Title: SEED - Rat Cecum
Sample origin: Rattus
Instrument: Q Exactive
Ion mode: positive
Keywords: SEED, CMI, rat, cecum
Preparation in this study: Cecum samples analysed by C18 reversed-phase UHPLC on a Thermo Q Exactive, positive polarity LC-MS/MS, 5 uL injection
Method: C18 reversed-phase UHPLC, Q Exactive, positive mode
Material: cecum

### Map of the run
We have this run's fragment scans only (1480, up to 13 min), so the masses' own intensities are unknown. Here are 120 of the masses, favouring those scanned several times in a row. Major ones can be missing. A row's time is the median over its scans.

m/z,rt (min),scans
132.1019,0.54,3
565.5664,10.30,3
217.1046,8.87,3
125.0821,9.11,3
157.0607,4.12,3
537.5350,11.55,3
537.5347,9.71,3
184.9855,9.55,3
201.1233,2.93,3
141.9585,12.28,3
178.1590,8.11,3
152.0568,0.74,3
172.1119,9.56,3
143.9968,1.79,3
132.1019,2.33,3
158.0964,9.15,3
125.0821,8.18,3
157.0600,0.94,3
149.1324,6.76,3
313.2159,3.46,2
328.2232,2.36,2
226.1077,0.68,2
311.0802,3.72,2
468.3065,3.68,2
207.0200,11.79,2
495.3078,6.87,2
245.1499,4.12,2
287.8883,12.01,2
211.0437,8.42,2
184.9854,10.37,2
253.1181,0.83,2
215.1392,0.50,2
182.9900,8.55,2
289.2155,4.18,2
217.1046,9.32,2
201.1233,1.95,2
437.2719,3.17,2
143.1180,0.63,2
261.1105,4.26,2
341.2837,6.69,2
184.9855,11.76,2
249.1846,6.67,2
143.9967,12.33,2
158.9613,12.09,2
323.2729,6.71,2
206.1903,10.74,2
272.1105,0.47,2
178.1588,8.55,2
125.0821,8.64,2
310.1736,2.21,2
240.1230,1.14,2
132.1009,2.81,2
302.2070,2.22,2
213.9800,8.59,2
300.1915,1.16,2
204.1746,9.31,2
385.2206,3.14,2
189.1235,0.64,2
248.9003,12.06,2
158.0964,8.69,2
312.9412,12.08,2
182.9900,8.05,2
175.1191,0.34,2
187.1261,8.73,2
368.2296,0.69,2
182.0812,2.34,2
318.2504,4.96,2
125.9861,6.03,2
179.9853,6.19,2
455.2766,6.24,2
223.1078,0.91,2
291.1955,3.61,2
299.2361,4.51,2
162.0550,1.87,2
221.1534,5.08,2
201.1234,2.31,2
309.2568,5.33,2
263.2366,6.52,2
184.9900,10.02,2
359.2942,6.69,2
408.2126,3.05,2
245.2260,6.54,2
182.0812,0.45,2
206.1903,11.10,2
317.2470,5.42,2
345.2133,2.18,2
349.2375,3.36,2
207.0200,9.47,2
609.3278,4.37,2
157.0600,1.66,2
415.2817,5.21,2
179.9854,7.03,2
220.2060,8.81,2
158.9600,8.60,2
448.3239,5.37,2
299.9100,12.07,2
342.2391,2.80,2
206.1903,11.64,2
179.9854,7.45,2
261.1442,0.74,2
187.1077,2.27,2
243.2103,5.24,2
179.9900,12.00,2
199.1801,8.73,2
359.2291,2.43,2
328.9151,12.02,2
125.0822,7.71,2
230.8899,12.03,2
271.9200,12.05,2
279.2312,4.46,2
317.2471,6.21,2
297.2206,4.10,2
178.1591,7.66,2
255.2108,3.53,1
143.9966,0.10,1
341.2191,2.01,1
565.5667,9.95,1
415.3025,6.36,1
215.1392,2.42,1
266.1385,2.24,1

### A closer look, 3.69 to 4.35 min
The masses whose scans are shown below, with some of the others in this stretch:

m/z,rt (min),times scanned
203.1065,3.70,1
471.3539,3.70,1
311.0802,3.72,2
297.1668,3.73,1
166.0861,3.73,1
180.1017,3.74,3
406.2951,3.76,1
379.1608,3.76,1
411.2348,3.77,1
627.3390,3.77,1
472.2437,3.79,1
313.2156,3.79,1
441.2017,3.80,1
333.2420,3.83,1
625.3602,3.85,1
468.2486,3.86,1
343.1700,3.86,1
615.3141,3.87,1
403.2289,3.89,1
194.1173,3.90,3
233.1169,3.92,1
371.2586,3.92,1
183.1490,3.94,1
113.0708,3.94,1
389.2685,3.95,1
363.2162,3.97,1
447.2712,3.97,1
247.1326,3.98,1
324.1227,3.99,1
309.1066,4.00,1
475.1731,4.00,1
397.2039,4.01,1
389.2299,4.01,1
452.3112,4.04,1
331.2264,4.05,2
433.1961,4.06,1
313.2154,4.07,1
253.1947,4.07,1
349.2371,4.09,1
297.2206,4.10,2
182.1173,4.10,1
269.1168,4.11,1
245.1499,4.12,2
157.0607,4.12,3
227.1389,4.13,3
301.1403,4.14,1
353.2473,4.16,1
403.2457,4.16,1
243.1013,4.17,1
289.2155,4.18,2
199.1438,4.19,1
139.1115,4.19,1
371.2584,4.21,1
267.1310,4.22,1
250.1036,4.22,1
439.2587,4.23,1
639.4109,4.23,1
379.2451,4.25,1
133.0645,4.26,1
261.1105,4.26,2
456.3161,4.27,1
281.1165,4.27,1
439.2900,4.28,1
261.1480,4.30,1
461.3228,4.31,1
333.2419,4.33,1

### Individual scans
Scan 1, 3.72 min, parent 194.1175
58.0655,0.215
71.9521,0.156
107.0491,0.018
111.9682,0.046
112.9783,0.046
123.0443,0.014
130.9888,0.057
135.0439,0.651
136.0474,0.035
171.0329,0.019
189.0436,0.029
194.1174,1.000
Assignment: Ion C11H16NO2+, likely [M]+ of C11H16NO2; structure open.
Chance of each structure for C11H16NO2 [M]+:
- (4-carboxyphenyl)methyl-trimethylazanium, C[N+](C)(C)Cc1ccc(C(=O)O)cc1 0.48
- (3-carboxyphenyl)methyl-trimethylazanium, C[N+](C)(C)Cc1cccc(C(=O)O)c1 0.03
- other 0.49
Peak formulas, by exact mass:
- 194.1174 C11H16NO2+ (precursor)
- 135.0439 C8H7O2+ (C3H9N lost)
- 58.0655 C3H8N+ (C8H8O2 lost)

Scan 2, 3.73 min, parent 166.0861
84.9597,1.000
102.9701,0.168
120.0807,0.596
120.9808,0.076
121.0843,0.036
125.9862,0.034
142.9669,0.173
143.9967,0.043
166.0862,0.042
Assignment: The ion is C9H12NO2+. Much of the strong signal is not assigned to this ion.

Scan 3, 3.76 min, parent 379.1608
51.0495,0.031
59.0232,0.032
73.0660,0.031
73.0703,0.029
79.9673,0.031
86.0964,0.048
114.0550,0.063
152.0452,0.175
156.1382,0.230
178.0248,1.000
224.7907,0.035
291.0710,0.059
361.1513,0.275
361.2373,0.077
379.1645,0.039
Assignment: Tentative composition C17H23N4O6+.
Chance of each structure for C17H22N4O6 [M+H]+:
- 4a,5-dihydroriboflavin, Cc1cc2c(cc1C)N(CC(O)C(O)C(O)CO)C1=NC(=O)NC(=O)C1N2 0.13
- 1,5-dihydroriboflavin, Cc1cc2c(cc1C)N(CC(O)C(O)C(O)CO)c1[nH]c(=O)[nH]c(=O)c1N2 0.07
- other 0.80
Peak formulas, by exact mass:
- 379.1645 C17H23N4O6+ (precursor)
- 361.1513 C17H21N4O5+ (H2O lost)
- 178.0248 C7H4N3O3+
- 156.1382 C9H18NO+
- 152.0452 C6H6N3O2+
- 114.0550 C5H8NO2+
- 86.0964 C5H12N+

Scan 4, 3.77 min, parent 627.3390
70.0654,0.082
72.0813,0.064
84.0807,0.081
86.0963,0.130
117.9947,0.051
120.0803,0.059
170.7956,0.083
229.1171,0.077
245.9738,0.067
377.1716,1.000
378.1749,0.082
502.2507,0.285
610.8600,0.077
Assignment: Fragments with one fitting formula: 120.0803 C8H10N+, 86.0963 C5H12N+, 84.0807 C5H10N+, 72.0813 C4H10N+, 70.0654 C4H8N+.

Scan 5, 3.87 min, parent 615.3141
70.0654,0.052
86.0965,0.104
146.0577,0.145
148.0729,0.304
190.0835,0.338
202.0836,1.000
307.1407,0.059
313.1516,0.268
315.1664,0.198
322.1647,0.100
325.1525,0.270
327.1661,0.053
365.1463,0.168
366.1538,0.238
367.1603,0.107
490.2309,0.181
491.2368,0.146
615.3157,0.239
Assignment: [M+Na]+ of C33H44N4O6; best candidate, uncertain: Urobilinogen, CCC1=C(C)C(Cc2[nH]c(Cc3[nH]c(CC4NC(=O)C(C)=C4CC)c(C)c3CCC(=O)O)c(CCC(=O)O)c2C)NC1=O. Likely class: Tetrapyrroles and derivatives.
Chance of each structure for C33H44N4O6 [M+Na]+:
- Urobilinogen, CCC1=C(C)C(Cc2[nH]c(Cc3[nH]c(CC4NC(=O)C(C)=C4CC)c(C)c3CCC(=O)O)c(CCC(=O)O)c2C)NC1=O 0.67
- CCC1=C(C)C(Cc2[nH]c(Cc3[nH]c(CC4NC(=O)C(CC)=C4C)c(C)c3CCC(=O)O)c(CCC(=O)O)c2C)NC1=O 0.08
- other 0.25
Peak formulas, by exact mass:
- 615.3157 C33H44N4NaO6+ (precursor)
- 491.2368 C26H34N3NaO5+•
- 490.2309 C26H33N3NaO5+ (C7H11NO lost)
- 327.1661 C14H23N4O5+
- 325.1525 C17H22N2NaO3+
- 322.1647 C17H24NO5+
- 315.1664 C13H23N4O5+
- 202.0836 C10H13NNaO2+
- 190.0835 C9H13NNaO2+
- 148.0729 C7H11NNaO+
- 146.0577 C7H9NNaO+
- 86.0965 C5H12N+
- 70.0654 C4H8N+

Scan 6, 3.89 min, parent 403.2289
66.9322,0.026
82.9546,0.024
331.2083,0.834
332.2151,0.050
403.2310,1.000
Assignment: Ion C18H36NaO8+, likely [M+Na]+ of C18H36O8; structure open.
Chance of each structure for C18H36O8 [M+Na]+:
- CCC(C)COCCOCCOCCOCCOCCOCCC(=O)O 0.24
- CC(O)COC(C)COC(C)COC(C)COC(C)COCCC(=O)O 0.23
- CCCCCOCCOCCOCCOCCOCCOCCC(=O)O 0.04
- other 0.49
Peak formulas, by exact mass:
- 403.2310 C18H36NaO8+ (precursor)
- 331.2083 C15H32NaO6+ (C3H4O2 lost)

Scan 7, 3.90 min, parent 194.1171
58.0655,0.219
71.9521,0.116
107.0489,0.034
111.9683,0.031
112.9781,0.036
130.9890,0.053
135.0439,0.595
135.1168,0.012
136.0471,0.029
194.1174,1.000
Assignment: Ion C11H16NO2+, likely [M]+ of C11H16NO2; structure open.
Chance of each structure for C11H16NO2 [M]+:
- (4-carboxyphenyl)methyl-trimethylazanium, C[N+](C)(C)Cc1ccc(C(=O)O)cc1 0.48
- (3-carboxyphenyl)methyl-trimethylazanium, C[N+](C)(C)Cc1cccc(C(=O)O)c1 0.03
- other 0.49
Peak formulas, by exact mass:
- 194.1174 C11H16NO2+ (precursor)
- 135.0439 C8H7O2+ (C3H9N lost)
- 107.0489 C7H7O+ (C4H9NO lost)
- 58.0655 C3H8N+ (C8H8O2 lost)

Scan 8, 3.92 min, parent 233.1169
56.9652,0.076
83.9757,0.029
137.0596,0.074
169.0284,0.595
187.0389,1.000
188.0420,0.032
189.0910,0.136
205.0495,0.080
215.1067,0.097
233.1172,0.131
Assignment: Reads as calcium adduct ion (CaC8H21N2O3+).

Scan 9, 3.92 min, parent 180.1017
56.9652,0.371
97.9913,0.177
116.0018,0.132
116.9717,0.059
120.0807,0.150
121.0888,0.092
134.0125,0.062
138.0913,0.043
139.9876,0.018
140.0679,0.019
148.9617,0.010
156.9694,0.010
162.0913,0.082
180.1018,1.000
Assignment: The ion is C10H14NO2+.

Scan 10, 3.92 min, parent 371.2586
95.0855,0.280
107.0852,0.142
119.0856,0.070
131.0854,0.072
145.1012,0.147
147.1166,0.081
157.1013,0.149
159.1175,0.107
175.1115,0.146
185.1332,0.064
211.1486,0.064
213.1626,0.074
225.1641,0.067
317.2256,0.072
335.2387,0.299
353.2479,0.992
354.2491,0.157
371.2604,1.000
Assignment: Neutral losses: H2O to 353.2479, 2 H2O to 335.2387. Fragments with one fitting formula: 159.1175 C12H15+, 157.1013 C12H13+, 147.1166 C11H15+, 145.1012 C11H13+, 131.0854 C10H11+, 119.0856 C9H11+, 107.0852 C8H11+, 95.0855 C7H11+.

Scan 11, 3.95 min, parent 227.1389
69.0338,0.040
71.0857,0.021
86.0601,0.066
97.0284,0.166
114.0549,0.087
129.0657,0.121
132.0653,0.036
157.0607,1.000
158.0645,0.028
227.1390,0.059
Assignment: Likely pentobarbital, CCCC(C)C1(CC)C(=O)NC(=O)NC1=O (C11H18N2O3, [M+H]+).
Chance of each structure for C11H18N2O3 [M+H]+:
- pentobarbital, CCCC(C)C1(CC)C(=O)NC(=O)NC1=O 0.74
- other 0.26
Peak formulas, by exact mass:
- 227.1390 C11H19N2O3+ (precursor)
- 157.0607 C6H9N2O3+ (C5H10 lost)
- 129.0657 C5H9N2O2+ (C6H10O lost)
- 114.0549 C5H8NO2+ (C6H11NO lost)
- 97.0284 C5H5O2+ (C6H14N2O lost)
- 86.0601 C4H8NO+ (C7H11NO2 lost)

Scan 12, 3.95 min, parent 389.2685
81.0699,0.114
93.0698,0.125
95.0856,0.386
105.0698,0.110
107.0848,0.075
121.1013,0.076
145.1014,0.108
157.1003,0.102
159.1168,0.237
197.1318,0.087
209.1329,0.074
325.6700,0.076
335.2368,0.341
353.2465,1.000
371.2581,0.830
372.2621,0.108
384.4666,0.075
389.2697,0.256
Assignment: Ion C24H37O4+, likely [M+H-2H2O]+ of C24H40O6; structure open.
Chance of each structure:
- 3beta,7alpha,12alpha-Trihydroxychol-5-en-24-oic Acid, CC(CCC(=O)O)C1CCC2C3C(O)C=C4CC(O)CCC4(C)C3CC(O)C12C as [M+H-H2O]+ 0.11
- CC(CCC(=O)O)C1CCC2C3C(O)C(O)C4CC(O)CCC4(C)C3CC(O)C12C as [M+H-2H2O]+ 0.05
- CC(CCC(=O)O)C1CCC2C3C(=O)C(O)C4CC(O)CCC4(C)C3CCC12C as [M+H-H2O]+ 0.04
- other 0.80
Peak formulas, by exact mass:
- 389.2697 C24H37O4+ (precursor)
- 371.2581 C24H35O3+ (H2O lost)
- 353.2465 C24H33O2+ (2 H2O lost)
- 335.2368 C24H31O+ (3 H2O lost)
- 209.1329 C16H17+
- 197.1318 C15H17+ (C9H20O4 lost)
- 159.1168 C12H15+
- 157.1003 C12H13+
- 145.1014 C11H13+
- 121.1013 C9H13+
- 107.0848 C8H11+
- 105.0698 C8H9+
- 95.0856 C7H11+
- 93.0698 C7H9+
- 81.0699 C6H9+

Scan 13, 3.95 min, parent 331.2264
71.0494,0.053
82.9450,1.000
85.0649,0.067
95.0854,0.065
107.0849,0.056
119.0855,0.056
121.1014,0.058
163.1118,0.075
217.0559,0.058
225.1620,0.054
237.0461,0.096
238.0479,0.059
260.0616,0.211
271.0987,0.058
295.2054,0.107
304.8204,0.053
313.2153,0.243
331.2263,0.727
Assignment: Ion C21H31O3+, likely [M+H]+ of C21H30O3; structure open. Much of the strong signal is not assigned to this ion.

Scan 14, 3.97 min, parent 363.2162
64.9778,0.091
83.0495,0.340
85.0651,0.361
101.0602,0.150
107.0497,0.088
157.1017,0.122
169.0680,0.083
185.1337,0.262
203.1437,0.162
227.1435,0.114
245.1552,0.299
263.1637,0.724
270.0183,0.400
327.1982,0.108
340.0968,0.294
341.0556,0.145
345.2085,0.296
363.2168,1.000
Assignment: Tentative composition C21H31O5+. Another ion of the same compound would help confirm this.
Peak formulas, by exact mass:
- 363.2168 C21H31O5+ (precursor)
- 263.1637 C16H23O3+ (C5H8O2 lost)
- 227.1435 C16H19O+ (C5H12O4 lost)
- 203.1437 C14H19O+ (C7H12O4 lost)
- 157.1017 C12H13+
- 107.0497 C7H7O+
- 101.0602 C5H9O2+
- 85.0651 C5H9O+
- 83.0495 C5H7O+

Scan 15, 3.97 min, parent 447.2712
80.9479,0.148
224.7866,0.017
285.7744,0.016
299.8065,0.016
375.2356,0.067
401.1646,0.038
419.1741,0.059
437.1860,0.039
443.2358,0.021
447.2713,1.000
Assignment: Tentative composition C24H40NaO6+. Another ion of the same compound would help confirm this.

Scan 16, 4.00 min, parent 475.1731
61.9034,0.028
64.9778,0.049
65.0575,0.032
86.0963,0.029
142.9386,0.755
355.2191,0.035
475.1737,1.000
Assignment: Tentative composition C23H36ClO4S2+. A better scan would help confirm this.
Peak formulas, by exact mass:
- 475.1737 C23H36ClO4S2+ (precursor)
- 142.9386 C2H4ClOS2+

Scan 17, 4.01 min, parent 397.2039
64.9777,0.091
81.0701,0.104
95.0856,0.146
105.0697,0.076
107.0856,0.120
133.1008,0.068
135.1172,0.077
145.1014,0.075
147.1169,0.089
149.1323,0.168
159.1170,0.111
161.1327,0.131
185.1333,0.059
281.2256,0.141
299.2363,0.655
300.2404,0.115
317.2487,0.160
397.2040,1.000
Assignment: Ion C21H33O5S+, likely [M+H]+ of C21H32O5S; structure open. Likely class: Steroids and steroid derivatives.
Chance of each structure for C21H32O5S [M+H]+:
- CC(=O)C1=CCC2C3CCC4CC(OS(=O)(=O)O)CCC4(C)C3CCC12C (in silico) 0.09
- CC(=O)C1CCC2C3CC=C4CCCC(OS(=O)(=O)O)C4(C)C3CCC12C 0.03
- other 0.88
Peak formulas, by exact mass:
- 397.2040 C21H33O5S+ (precursor)
- 317.2487 C21H33O2+ (SO3 lost)
- 299.2363 C21H31O+ (H2O4S lost)
- 185.1333 C14H17+
- 161.1327 C12H17+
- 159.1170 C12H15+
- 149.1323 C11H17+
- 147.1169 C11H15+
- 145.1014 C11H13+
- 135.1172 C10H15+
- 133.1008 C10H13+
- 107.0856 C8H11+
- 105.0697 C8H9+
- 95.0856 C7H11+
- 81.0701 C6H9+

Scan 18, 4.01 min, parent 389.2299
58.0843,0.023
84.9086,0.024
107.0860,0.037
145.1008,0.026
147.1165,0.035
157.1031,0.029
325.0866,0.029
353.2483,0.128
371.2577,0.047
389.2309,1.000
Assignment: Tentative composition C21H34NaO5+. A better scan would help confirm this.

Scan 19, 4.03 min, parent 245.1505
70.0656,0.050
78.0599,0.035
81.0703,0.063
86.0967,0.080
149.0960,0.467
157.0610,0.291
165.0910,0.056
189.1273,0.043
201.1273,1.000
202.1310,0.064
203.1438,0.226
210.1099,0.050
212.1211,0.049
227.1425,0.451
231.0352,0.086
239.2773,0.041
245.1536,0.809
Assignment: Tentative composition C16H21O2+.
Peak formulas, by exact mass:
- 245.1536 C16H21O2+ (precursor)
- 227.1425 C16H19O+ (H2O lost)
- 203.1438 C14H19O+ (C2H2O lost)
- 201.1273 C14H17O+ (C2H4O lost)
- 189.1273 C13H17O+ (C3H4O lost)
- 165.0910 C10H13O2+ (C6H8 lost)
- 149.0960 C10H13O+ (C6H8O lost)
- 81.0703 C6H9+ (C10H12O2 lost)

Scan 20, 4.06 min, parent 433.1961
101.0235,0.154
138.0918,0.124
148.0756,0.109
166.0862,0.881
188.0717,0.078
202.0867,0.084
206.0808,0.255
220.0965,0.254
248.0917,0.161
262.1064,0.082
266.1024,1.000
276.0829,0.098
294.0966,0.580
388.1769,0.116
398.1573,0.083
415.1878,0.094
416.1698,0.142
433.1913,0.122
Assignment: The ion is C22H29N2O7+.
Peak formulas, by exact mass:
- 416.1698 C22H26NO7+ (NH3 lost)
- 415.1878 C22H27N2O6+ (H2O lost)
- 388.1769 C21H26NO6+ (CH3NO lost)
- 294.0966 C14H16NO6+ (C8H13NO lost)
- 266.1024 C13H16NO5+ (C9H13NO2 lost)
- 262.1064 C14H16NO4+ (C8H13NO3 lost)
- 248.0917 C13H14NO4+ (C9H15NO3 lost)
- 220.0965 C12H14NO3+
- 206.0808 C11H12NO3+
- 202.0867 C12H12NO2+
- 166.0862 C9H12NO2+
- 148.0756 C9H10NO+
- 138.0918 C8H12NO+
- 101.0235 C4H5O3+

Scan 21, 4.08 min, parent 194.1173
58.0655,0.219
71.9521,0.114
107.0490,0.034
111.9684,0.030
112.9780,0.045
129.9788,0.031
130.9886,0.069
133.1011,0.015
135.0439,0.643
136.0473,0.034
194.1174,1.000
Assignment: Ion C11H16NO2+, likely [M]+ of C11H16NO2; structure open.
Chance of each structure for C11H16NO2 [M]+:
- (4-carboxyphenyl)methyl-trimethylazanium, C[N+](C)(C)Cc1ccc(C(=O)O)cc1 0.48
- (3-carboxyphenyl)methyl-trimethylazanium, C[N+](C)(C)Cc1cccc(C(=O)O)c1 0.03
- other 0.49
Peak formulas, by exact mass:
- 194.1174 C11H16NO2+ (precursor)
- 135.0439 C8H7O2+ (C3H9N lost)
- 107.0490 C7H7O+ (C4H9NO lost)
- 58.0655 C3H8N+ (C8H8O2 lost)

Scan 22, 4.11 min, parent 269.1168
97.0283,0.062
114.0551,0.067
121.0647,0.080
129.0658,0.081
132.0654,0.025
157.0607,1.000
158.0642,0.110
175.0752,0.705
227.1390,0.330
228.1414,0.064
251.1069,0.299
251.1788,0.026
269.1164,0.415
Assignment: The ion is C17H17O3+. A better scan would help confirm this.

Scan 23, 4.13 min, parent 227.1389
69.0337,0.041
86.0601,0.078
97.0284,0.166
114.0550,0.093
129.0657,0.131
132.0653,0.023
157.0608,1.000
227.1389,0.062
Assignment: Likely pentobarbital, CCCC(C)C1(CC)C(=O)NC(=O)NC1=O (C11H18N2O3, [M+H]+). Likely class: Azolidines.
Chance of each structure for C11H18N2O3 [M+H]+:
- pentobarbital, CCCC(C)C1(CC)C(=O)NC(=O)NC1=O 0.74
- other 0.26
Peak formulas, by exact mass:
- 227.1389 C11H19N2O3+ (precursor)
- 157.0608 C6H9N2O3+ (C5H10 lost)
- 129.0657 C5H9N2O2+ (C6H10O lost)
- 114.0550 C5H8NO2+ (C6H11NO lost)
- 97.0284 C5H5O2+ (C6H14N2O lost)
- 86.0601 C4H8NO+ (C7H11NO2 lost)
- 69.0337 C4H5O+ (C7H14N2O2 lost)

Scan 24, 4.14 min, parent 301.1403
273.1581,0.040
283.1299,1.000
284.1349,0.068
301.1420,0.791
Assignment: Tentative composition C16H22NaO4+. A better scan would help confirm this.
Peak formulas, by exact mass:
- 301.1420 C16H22NaO4+ (precursor)
- 283.1299 C16H20NaO3+ (H2O lost)

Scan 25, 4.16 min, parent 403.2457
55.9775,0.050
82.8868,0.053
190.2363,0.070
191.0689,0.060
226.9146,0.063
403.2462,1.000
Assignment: Tentative composition C22H36NaO5+.

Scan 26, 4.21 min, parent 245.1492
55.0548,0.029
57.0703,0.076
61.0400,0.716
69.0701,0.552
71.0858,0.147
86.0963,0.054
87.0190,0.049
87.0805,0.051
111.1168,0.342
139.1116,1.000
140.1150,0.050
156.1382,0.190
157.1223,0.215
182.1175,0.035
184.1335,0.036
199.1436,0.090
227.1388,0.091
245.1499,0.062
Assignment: [M+H]+ of C11H20N2O4; best candidate, uncertain: 2-(carbamoylcarbamoyl)-2-ethyl-3-methylhexanoic acid, CCCC(C)C(CC)(C(=O)O)C(=O)NC(N)=O. Likely class: Carboxylic acids and derivatives.
Chance of each structure for C11H20N2O4 [M+H]+:
- 2-(carbamoylcarbamoyl)-2-ethyl-3-methylhexanoic acid, CCCC(C)C(CC)(C(=O)O)C(=O)NC(N)=O 0.67
- other 0.33
Peak formulas, by exact mass:
- 245.1499 C11H21N2O4+ (precursor)
- 227.1388 C11H19N2O3+ (H2O lost)
- 199.1436 C10H19N2O2+ (CH2O2 lost)
- 157.1223 C9H17O2+ (C2H4N2O2 lost)
- 156.1382 C9H18NO+ (C2H3NO3 lost)
- 139.1116 C9H15O+ (C2H6N2O3 lost)
- 111.1168 C8H15+ (C3H6N2O4 lost)
- 87.0805 C5H11O+ (C6H10N2O3 lost)
- 87.0190 C2H3N2O2+ (C9H18O2 lost)
- 86.0963 C5H12N+ (C6H9NO4 lost)
- 71.0858 C5H11+ (C6H10N2O4 lost)
- 69.0701 C5H9+ (C6H12N2O4 lost)
- 57.0703 C4H9+ (C7H12N2O4 lost)

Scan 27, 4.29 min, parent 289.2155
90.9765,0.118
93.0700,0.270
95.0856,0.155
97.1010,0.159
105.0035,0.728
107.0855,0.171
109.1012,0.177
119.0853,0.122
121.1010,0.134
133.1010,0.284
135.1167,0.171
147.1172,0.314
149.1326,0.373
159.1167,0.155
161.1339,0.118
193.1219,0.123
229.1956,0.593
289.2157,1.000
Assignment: The ion is C19H29O2+.
Chance of each structure for C19H30O3 [M+H-H2O]+:
- Oxandrolone, CC12COC(=O)CC1CCC1C2CCC2(C)C1CCC2(C)O 0.12
- CC12CCC3C(CCC4CC(O)CCC43C)C1CC(=O)OC2 0.04
- other 0.84
Peak formulas, by exact mass:
- 289.2157 C19H29O2+ (precursor)
- 229.1956 C17H25+ (C2H4O2 lost)
- 193.1219 C12H17O2+ (C7H12 lost)
- 159.1167 C12H15+ (C7H14O2 lost)
- 149.1326 C11H17+ (C8H12O2 lost)
- 147.1172 C11H15+ (C8H14O2 lost)
- 135.1167 C10H15+ (C9H14O2 lost)
- 133.1010 C10H13+ (C9H16O2 lost)
- 121.1010 C9H13+ (C10H16O2 lost)
- 119.0853 C9H11+ (C10H18O2 lost)
- 109.1012 C8H13+ (C11H16O2 lost)
- 107.0855 C8H11+ (C11H18O2 lost)
- 97.1010 C7H13+ (C12H16O2 lost)
- 95.0856 C7H11+ (C12H18O2 lost)
- 93.0700 C7H9+ (C12H20O2 lost)

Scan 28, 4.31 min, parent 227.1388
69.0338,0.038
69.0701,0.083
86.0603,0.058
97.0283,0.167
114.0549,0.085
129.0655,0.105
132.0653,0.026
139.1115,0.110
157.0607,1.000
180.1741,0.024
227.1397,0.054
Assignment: Likely pentobarbital, CCCC(C)C1(CC)C(=O)NC(=O)NC1=O (C11H18N2O3, [M+H]+).
Chance of each structure for C11H18N2O3 [M+H]+:
- pentobarbital, CCCC(C)C1(CC)C(=O)NC(=O)NC1=O 0.83
- 5-ethyl-5-pentan-3-yl-1,3-diazinane-2,4,6-trione, CCC(CC)C1(CC)C(=O)NC(=O)NC1=O 0.04
- Amobarbital, CCC1(CCC(C)C)C(=O)N=C(O)NC1=O 0.03
- other 0.10
Peak formulas, by exact mass:
- 227.1397 C11H19N2O3+ (precursor)
- 157.0607 C6H9N2O3+ (C5H10 lost)
- 139.1115 C9H15O+ (C2H4N2O2 lost)
- 129.0655 C5H9N2O2+ (C6H10O lost)
- 114.0549 C5H8NO2+ (C6H11NO lost)
- 97.0283 C5H5O2+ (C6H14N2O lost)
- 86.0603 C4H8NO+ (C7H11NO2 lost)
- 69.0701 C5H9+ (C6H10N2O3 lost)

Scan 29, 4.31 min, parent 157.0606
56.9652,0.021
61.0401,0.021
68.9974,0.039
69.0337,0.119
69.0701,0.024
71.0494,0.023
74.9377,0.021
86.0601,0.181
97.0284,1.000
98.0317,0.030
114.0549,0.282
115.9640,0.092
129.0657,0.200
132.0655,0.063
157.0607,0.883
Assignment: The ion is C6H9N2O3+. May be an in-source fragment.
Peak formulas, by exact mass:
- 157.0607 C6H9N2O3+ (precursor)
- 129.0657 C5H9N2O2+ (CO lost)
- 114.0549 C5H8NO2+ (HNCO lost)
- 97.0284 C5H5O2+ (CH4N2O lost)
- 86.0601 C4H8NO+ (C2HNO2 lost)
- 69.0337 C4H5O+ (C2H4N2O2 lost)

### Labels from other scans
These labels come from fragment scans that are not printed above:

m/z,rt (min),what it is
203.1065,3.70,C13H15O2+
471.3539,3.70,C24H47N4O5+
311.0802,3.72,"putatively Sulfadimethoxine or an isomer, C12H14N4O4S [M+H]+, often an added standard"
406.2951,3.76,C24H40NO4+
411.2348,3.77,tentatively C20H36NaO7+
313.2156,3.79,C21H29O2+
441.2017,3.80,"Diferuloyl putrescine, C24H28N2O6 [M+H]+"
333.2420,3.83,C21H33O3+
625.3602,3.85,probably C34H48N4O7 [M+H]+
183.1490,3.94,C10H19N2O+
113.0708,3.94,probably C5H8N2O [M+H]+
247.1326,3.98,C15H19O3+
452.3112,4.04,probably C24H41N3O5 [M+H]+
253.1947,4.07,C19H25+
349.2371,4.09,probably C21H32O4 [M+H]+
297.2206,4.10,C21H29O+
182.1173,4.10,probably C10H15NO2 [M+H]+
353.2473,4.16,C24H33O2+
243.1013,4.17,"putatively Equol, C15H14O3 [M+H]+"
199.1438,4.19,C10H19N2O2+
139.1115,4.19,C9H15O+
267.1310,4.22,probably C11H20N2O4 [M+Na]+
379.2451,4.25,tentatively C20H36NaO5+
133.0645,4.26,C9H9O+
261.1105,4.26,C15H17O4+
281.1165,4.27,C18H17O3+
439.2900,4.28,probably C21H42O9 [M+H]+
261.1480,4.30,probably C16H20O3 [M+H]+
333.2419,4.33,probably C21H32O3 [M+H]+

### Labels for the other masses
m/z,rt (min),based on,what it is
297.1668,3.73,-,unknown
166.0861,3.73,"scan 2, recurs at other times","probably C9H12NO2+ (the spectrum may be mixed) (perhaps background, or a peak's tail)"
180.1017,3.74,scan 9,probably C10H14NO2+
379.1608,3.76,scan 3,tentatively C17H23N4O6+
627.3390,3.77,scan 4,unknown
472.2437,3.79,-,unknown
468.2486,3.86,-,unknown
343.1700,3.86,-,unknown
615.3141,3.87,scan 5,"tentatively Urobilinogen, C33H44N4O6 [M+Na]+"
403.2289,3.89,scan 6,probably C18H36O8 [M+Na]+
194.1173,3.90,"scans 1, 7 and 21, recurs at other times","probably C11H16NO2 [M]+ (perhaps background, or a peak's tail)"
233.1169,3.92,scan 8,probably a calcium adduct ion
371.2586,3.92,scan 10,unknown
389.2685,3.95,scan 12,probably C24H40O6 [M+H-2H2O]+
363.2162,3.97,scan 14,tentatively C21H31O5+
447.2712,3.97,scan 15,tentatively C24H40NaO6+
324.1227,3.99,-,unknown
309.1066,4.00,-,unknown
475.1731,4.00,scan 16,tentatively C23H36ClO4S2+
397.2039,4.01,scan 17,probably C21H32O5S [M+H]+
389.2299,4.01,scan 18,tentatively C21H34NaO5+
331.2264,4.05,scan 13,probably C21H30O3 [M+H]+ (the spectrum may be mixed)
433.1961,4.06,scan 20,C22H29N2O7+
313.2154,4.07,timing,probably [M+H-2H2O]+ of the molecule that gives 349.2371 (C21H32O4)
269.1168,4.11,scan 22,probably C17H17O3+
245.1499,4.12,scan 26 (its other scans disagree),"tentatively 2-(carbamoylcarbamoyl)-2-ethyl-3-methylhexanoic acid, C11H20N2O4 [M+H]+"
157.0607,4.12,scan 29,C6H9N2O3+
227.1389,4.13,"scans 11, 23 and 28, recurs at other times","likely pentobarbital, C11H18N2O3 [M+H]+ (perhaps background, or a peak's tail)"
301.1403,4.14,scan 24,tentatively C16H22NaO4+
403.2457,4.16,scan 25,tentatively C22H36NaO5+
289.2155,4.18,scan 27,C19H29O2+
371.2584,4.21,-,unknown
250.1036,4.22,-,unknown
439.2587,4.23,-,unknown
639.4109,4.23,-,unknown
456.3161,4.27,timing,probably [M+NH4]+ of the molecule that gives 439.2900 (C21H42O9)
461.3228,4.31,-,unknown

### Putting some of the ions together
- At 4.09 min, 2 masses probably come from one molecule, C21H32O4: 349.2371 [M+H]+ and 313.2154 [M+H-2H2O]+.
- At 4.28 min, 2 masses probably come from one molecule, C21H42O9: 439.2900 [M+H]+ and 456.3161 [M+NH4]+.